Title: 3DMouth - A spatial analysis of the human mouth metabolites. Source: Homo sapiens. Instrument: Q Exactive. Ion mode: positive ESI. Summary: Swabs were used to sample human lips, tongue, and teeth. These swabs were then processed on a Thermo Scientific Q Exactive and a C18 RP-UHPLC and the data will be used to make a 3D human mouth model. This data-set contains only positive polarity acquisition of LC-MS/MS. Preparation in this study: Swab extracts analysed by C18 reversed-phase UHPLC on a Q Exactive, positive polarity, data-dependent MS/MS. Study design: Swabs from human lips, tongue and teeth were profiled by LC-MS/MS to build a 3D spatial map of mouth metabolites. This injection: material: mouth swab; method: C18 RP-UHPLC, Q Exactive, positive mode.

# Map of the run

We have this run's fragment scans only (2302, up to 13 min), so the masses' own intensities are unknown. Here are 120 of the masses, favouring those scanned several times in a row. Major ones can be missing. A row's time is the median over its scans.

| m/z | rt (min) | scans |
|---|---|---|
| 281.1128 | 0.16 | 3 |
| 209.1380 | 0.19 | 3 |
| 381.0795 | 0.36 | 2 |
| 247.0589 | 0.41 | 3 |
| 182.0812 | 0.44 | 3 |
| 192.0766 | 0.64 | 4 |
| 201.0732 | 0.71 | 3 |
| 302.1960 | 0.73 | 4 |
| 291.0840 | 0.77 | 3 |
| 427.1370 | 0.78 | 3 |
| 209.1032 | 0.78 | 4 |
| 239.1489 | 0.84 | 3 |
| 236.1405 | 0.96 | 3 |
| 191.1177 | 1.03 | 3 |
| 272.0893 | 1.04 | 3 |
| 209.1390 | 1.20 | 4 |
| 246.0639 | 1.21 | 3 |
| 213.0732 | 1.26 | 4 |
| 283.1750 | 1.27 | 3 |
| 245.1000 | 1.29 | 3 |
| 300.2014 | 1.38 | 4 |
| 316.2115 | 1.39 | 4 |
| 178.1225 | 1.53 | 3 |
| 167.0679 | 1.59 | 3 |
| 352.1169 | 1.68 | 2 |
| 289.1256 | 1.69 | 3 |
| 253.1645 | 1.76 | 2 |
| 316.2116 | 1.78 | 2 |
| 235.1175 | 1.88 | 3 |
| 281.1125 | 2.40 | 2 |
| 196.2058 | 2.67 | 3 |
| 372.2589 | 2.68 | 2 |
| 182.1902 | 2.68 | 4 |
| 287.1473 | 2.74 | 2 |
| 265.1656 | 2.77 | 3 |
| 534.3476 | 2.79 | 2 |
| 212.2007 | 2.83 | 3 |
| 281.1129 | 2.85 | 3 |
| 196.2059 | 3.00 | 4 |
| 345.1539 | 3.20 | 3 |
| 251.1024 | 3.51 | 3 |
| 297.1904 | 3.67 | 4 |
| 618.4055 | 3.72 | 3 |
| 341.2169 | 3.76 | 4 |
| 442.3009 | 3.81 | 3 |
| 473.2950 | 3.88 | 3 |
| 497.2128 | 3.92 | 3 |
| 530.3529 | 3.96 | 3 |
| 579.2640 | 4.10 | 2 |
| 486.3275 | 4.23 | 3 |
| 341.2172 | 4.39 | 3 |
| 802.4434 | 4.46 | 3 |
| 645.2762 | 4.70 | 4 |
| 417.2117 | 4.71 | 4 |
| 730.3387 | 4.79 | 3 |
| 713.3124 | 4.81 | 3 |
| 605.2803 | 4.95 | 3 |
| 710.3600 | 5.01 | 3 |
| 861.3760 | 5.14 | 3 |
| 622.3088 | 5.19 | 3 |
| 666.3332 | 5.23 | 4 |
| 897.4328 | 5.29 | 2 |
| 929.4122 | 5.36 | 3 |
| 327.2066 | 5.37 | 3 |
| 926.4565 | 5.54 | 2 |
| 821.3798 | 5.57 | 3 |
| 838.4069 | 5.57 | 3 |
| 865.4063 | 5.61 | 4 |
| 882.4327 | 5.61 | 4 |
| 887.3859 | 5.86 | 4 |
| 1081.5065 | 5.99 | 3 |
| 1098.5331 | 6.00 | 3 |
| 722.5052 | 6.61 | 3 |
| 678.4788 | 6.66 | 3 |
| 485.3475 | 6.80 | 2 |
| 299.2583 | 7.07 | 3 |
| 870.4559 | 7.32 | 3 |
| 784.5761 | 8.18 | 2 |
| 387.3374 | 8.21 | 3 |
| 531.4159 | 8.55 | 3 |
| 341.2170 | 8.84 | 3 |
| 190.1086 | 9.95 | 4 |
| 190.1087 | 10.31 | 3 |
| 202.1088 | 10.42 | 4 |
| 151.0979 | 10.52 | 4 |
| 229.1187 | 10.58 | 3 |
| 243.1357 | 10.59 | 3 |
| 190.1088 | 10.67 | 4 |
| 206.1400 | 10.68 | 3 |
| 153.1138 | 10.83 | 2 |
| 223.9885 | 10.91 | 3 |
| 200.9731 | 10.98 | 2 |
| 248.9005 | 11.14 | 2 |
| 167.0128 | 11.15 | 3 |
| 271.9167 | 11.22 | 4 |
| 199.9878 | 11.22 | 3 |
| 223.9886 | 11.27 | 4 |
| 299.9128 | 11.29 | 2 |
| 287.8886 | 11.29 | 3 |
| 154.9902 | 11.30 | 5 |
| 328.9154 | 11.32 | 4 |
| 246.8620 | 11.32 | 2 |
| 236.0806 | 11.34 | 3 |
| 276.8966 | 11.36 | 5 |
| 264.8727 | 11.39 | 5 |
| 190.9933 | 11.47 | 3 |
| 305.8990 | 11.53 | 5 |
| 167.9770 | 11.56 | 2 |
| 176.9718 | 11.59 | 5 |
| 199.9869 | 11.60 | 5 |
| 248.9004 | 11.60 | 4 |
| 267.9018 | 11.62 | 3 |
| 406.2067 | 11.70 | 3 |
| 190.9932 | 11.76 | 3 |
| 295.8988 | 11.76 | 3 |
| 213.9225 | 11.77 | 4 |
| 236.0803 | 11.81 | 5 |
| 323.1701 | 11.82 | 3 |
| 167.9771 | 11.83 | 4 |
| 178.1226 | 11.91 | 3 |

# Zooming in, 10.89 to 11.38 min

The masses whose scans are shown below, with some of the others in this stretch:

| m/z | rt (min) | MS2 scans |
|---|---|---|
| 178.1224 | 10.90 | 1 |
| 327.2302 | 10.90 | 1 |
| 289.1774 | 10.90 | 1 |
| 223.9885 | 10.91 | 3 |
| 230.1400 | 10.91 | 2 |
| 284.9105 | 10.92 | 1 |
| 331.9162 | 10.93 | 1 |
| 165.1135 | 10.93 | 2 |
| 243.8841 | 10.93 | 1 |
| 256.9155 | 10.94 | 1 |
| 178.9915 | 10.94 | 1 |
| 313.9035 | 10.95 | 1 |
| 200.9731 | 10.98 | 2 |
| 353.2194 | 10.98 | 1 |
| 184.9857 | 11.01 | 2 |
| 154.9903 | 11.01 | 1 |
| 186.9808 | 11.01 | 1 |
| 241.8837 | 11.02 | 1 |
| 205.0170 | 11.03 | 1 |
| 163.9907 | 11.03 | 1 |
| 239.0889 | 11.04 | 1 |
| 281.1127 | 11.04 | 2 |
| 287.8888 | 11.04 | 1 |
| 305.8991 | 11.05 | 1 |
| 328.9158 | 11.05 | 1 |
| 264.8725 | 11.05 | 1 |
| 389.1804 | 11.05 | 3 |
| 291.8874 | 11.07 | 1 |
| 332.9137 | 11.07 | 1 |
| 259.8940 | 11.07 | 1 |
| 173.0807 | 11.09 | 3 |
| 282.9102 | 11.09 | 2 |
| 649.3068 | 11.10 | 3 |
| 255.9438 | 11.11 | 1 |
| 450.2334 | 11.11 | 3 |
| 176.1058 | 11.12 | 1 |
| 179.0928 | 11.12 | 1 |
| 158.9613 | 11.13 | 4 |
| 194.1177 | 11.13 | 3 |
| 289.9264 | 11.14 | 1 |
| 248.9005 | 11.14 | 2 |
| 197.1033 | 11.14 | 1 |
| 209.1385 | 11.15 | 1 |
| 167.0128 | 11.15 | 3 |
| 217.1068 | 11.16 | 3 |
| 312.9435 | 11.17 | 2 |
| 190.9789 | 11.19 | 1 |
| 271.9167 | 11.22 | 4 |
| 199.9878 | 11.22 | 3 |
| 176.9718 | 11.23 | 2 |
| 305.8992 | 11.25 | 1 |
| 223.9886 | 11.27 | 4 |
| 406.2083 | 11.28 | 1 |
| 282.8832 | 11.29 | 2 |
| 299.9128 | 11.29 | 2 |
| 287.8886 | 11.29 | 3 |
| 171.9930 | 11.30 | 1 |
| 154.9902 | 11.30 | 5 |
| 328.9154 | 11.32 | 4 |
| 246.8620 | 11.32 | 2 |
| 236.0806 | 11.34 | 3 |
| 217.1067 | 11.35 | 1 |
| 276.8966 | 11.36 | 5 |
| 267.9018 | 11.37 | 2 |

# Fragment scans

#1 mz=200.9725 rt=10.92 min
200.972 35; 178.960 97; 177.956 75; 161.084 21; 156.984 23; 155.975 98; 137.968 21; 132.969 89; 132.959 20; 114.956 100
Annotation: Likely inorganic or metal-containing ion. Confidence 0.80.

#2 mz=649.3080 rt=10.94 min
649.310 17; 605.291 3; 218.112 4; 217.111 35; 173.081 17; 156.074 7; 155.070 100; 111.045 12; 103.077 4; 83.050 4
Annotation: Tentative composition C30H49O15+. This ion alone may not settle the call. Confidence 0.79.

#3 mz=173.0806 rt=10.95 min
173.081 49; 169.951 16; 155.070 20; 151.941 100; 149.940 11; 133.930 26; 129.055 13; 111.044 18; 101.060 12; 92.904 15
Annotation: The ion is C8H13O4+. This scan alone may not settle the call. Some main peaks are unassigned, so the spectrum may be mixed.

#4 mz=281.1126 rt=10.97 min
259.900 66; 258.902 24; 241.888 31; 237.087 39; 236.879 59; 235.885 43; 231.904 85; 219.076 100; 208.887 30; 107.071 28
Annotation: Tentative composition C13H17N2O5+. This spectrum alone may not be enough to confirm it. Some main peaks are unassigned, so the spectrum may be mixed.

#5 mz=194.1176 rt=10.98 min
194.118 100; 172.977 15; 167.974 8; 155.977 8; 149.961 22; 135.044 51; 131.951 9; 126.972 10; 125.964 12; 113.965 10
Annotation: Mass differences fit C3H9N to 135.044. Tentative composition C11H16NO2+.

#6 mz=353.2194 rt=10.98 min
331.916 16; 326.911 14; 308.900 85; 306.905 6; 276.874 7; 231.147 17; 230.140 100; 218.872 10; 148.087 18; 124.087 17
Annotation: Reads as magnesium adduct ion (MgC13H35N3O4S+). Confidence 0.71.

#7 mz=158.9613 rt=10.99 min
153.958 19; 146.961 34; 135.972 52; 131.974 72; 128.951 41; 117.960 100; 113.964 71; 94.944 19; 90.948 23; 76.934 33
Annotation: Likely salt cluster ion. Confidence 0.80.

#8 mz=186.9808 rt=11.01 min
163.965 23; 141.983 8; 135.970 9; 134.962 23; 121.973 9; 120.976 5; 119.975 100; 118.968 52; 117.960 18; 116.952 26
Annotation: Likely inorganic or metal-containing ion. Confidence 0.80.

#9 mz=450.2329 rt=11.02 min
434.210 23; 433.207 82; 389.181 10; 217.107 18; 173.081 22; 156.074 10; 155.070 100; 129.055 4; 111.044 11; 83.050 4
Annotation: Mass differences fit NH3 to 433.207. [M+NH4]+ of C20H32O10, probably 1,4,7,14,17,20-hexaoxacyclohexacosane-8,13,21,26-tetrone, O=C1CCCCC(=O)OCCOCCOC(=O)CCCCC(=O)OCCOCCO1. Confidence 0.74.
Candidates for C20H32O10 [M+NH4]+, with the chance of each: 1,4,7,14,17,20-hexaoxacyclohexacosane-8,13,21,26-tetrone, O=C1CCCCC(=O)OCCOCCOC(=O)CCCCC(=O)OCCOCCO1: 0.74; not listed: 0.26

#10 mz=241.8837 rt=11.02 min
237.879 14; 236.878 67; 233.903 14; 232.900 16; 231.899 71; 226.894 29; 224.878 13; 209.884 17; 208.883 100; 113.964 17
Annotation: Likely inorganic or metal-containing ion. Confidence 0.80.

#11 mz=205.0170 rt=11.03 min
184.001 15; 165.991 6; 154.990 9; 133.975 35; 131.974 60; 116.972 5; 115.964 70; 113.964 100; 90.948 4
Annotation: Likely inorganic or metal-containing ion. Confidence 0.80.

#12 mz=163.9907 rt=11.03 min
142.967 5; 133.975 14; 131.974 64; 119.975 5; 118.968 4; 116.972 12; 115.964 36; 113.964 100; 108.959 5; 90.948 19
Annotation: Likely inorganic or metal-containing ion. Confidence 0.80.

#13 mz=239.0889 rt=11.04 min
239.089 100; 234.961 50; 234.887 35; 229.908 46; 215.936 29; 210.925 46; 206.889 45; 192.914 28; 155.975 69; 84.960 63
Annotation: The ion is C10H16NaO5+. This ion alone may not settle the call. Some main peaks are unassigned, so the spectrum may be mixed.

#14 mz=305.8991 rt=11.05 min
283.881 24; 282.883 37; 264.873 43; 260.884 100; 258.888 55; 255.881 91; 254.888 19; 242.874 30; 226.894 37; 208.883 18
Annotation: Likely inorganic or metal-containing ion. Confidence 0.80.

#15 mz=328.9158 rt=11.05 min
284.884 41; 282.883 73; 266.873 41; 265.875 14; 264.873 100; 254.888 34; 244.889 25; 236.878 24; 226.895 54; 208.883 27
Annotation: Likely inorganic or metal-containing ion. Confidence 0.80.

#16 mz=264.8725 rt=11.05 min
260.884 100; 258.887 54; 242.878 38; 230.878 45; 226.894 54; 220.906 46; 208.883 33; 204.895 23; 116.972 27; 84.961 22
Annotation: Likely inorganic or metal-containing ion. Confidence 0.80.

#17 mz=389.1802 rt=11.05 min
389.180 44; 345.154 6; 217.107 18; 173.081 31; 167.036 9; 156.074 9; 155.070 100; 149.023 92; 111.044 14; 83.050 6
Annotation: [M+H]+ of C18H28O9; best candidate, uncertain: 1,4,7,14,17-pentaoxacyclotricosane-8,13,18,23-tetrone, O=C1CCCCC(=O)OCCOC(=O)CCCCC(=O)OCCOCCO1. Confidence 0.65.
Candidates for C18H28O9 [M+H]+, with the chance of each: 1,4,7,14,17-pentaoxacyclotricosane-8,13,18,23-tetrone, O=C1CCCCC(=O)OCCOC(=O)CCCCC(=O)OCCOCCO1: 0.65; not listed: 0.35

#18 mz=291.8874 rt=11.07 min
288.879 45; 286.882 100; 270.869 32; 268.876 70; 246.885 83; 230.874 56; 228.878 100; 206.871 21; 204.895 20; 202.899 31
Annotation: Likely inorganic or metal-containing ion. Confidence 0.80.

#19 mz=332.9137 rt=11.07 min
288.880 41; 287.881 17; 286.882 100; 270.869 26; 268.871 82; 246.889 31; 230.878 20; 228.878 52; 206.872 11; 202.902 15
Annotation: Likely inorganic or metal-containing ion. Confidence 0.80.

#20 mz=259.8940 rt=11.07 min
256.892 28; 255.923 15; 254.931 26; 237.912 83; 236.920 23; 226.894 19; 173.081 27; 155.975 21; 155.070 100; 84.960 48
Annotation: Likely inorganic or metal-containing ion. Confidence 0.80.

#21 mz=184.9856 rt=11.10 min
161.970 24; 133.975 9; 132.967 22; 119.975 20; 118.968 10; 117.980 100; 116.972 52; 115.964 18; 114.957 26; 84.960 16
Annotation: Likely inorganic or metal-containing ion. Confidence 0.80.

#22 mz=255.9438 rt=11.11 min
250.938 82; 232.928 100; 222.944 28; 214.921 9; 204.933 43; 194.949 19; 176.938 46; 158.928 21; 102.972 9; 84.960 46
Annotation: Likely inorganic or metal-containing ion. Confidence 0.80.

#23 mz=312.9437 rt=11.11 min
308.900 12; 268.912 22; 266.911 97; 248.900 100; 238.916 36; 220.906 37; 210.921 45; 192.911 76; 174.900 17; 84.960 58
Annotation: Likely inorganic or metal-containing ion. Confidence 0.80.

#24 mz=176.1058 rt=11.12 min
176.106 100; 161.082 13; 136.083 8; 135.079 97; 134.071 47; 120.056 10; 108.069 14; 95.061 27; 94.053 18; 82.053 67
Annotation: Small ions: 134.071 C7H8N3+, 120.056 C6H6N3+. Formula: undetermined. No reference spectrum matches.

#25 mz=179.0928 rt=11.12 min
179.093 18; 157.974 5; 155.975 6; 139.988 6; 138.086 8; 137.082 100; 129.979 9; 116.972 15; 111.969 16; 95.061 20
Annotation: Mass differences fit C2H2O to 137.082. C8H11N4O+; most likely C8H10N4O as [M+H]+. No structure assigned. This scan alone may not settle the call. Confidence 0.79.

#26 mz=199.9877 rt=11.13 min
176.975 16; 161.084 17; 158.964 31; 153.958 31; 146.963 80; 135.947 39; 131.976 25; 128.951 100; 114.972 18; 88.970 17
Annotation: Likely inorganic or metal-containing ion. Confidence 0.80.

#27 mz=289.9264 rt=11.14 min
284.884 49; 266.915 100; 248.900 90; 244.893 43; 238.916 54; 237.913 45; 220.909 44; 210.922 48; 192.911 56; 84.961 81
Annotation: Likely inorganic or metal-containing ion. Confidence 0.80.

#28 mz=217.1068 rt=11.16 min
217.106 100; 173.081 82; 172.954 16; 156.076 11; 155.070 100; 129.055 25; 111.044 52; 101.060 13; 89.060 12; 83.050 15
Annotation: The ion is C10H17O5+. Confidence 0.99.

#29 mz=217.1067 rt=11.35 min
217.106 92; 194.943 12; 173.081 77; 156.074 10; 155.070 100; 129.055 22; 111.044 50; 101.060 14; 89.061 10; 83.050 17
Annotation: The ion is C10H17O5+. Confidence 0.99.

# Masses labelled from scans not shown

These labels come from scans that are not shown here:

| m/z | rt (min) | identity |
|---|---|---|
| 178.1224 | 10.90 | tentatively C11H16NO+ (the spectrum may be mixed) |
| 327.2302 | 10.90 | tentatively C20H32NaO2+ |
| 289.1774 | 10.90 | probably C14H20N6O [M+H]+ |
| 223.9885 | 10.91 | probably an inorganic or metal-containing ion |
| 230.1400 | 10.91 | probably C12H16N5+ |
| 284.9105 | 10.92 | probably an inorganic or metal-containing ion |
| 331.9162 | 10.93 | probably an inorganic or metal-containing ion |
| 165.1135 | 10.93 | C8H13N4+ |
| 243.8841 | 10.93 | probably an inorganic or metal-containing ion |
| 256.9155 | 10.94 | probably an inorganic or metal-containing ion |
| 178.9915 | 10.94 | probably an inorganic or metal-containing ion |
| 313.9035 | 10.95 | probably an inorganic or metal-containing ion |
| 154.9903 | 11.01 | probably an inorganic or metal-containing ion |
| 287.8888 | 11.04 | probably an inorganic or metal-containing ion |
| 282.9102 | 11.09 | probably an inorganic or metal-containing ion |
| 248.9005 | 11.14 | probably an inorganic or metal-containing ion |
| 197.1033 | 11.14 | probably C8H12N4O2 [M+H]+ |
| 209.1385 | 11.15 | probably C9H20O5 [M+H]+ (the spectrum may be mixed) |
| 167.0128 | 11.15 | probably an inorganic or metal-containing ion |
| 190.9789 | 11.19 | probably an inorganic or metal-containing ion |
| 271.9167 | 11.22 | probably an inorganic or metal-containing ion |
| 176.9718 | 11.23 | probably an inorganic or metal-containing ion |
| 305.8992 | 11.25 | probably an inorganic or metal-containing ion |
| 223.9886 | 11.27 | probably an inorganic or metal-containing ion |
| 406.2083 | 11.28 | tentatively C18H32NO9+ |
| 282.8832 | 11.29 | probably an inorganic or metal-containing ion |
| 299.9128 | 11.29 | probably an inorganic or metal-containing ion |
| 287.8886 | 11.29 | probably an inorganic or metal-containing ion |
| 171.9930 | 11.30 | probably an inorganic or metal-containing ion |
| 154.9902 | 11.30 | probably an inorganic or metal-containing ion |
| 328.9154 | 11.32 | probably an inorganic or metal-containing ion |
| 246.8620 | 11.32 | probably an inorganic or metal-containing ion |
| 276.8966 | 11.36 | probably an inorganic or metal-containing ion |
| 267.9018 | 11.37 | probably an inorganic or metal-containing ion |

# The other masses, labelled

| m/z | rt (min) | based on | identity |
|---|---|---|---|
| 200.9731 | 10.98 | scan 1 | probably an inorganic or metal-containing ion |
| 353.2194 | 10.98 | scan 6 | probably a magnesium adduct ion |
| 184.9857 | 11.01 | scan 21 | probably an inorganic or metal-containing ion |
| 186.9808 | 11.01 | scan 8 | probably an inorganic or metal-containing ion |
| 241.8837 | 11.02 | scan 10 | probably an inorganic or metal-containing ion |
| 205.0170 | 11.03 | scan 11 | probably an inorganic or metal-containing ion |
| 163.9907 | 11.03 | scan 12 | probably an inorganic or metal-containing ion |
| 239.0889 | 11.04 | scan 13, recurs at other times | probably C10H16NaO5+ (the spectrum may be mixed) (perhaps background, or a peak's tail) |
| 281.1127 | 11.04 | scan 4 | tentatively C13H17N2O5+ (the spectrum may be mixed) |
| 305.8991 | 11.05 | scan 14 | probably an inorganic or metal-containing ion |
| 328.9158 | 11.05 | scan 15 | probably an inorganic or metal-containing ion |
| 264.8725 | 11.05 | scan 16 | probably an inorganic or metal-containing ion |
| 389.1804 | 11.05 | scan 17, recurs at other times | tentatively 1,4,7,14,17-pentaoxacyclotricosane-8,13,18,23-tetrone, C18H28O9 [M+H]+, usually a lab contaminant (perhaps background, or a peak's tail) |
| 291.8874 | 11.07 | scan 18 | probably an inorganic or metal-containing ion |
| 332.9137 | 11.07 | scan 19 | probably an inorganic or metal-containing ion |
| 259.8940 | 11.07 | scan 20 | probably an inorganic or metal-containing ion |
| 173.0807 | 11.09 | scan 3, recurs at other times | probably C8H13O4+ (the spectrum may be mixed) (perhaps background, or a peak's tail) |
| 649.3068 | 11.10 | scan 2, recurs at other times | tentatively C30H49O15+ (perhaps background, or a peak's tail) |
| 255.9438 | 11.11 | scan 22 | probably an inorganic or metal-containing ion |
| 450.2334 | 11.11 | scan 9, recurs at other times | likely 1,4,7,14,17,20-hexaoxacyclohexacosane-8,13,21,26-tetrone, C20H32O10 [M+NH4]+, usually a lab contaminant (perhaps background, or a peak's tail) |
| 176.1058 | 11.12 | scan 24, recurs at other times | unlabelled (perhaps background, or a peak's tail) |
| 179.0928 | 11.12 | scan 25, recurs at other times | probably C8H10N4O [M+H]+ (perhaps background, or a peak's tail) |
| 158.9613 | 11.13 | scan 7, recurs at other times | probably a salt cluster ion (perhaps background, or a peak's tail) |
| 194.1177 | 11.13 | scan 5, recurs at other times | tentatively C11H16NO2+ (perhaps background, or a peak's tail) |
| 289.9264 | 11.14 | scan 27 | probably an inorganic or metal-containing ion |
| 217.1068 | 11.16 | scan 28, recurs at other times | C10H17O5+ (perhaps background, or a peak's tail) |
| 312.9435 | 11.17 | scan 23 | probably an inorganic or metal-containing ion |
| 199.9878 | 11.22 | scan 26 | probably an inorganic or metal-containing ion |
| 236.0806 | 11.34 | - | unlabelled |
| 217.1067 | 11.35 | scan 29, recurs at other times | C10H17O5+ (perhaps background, or a peak's tail) |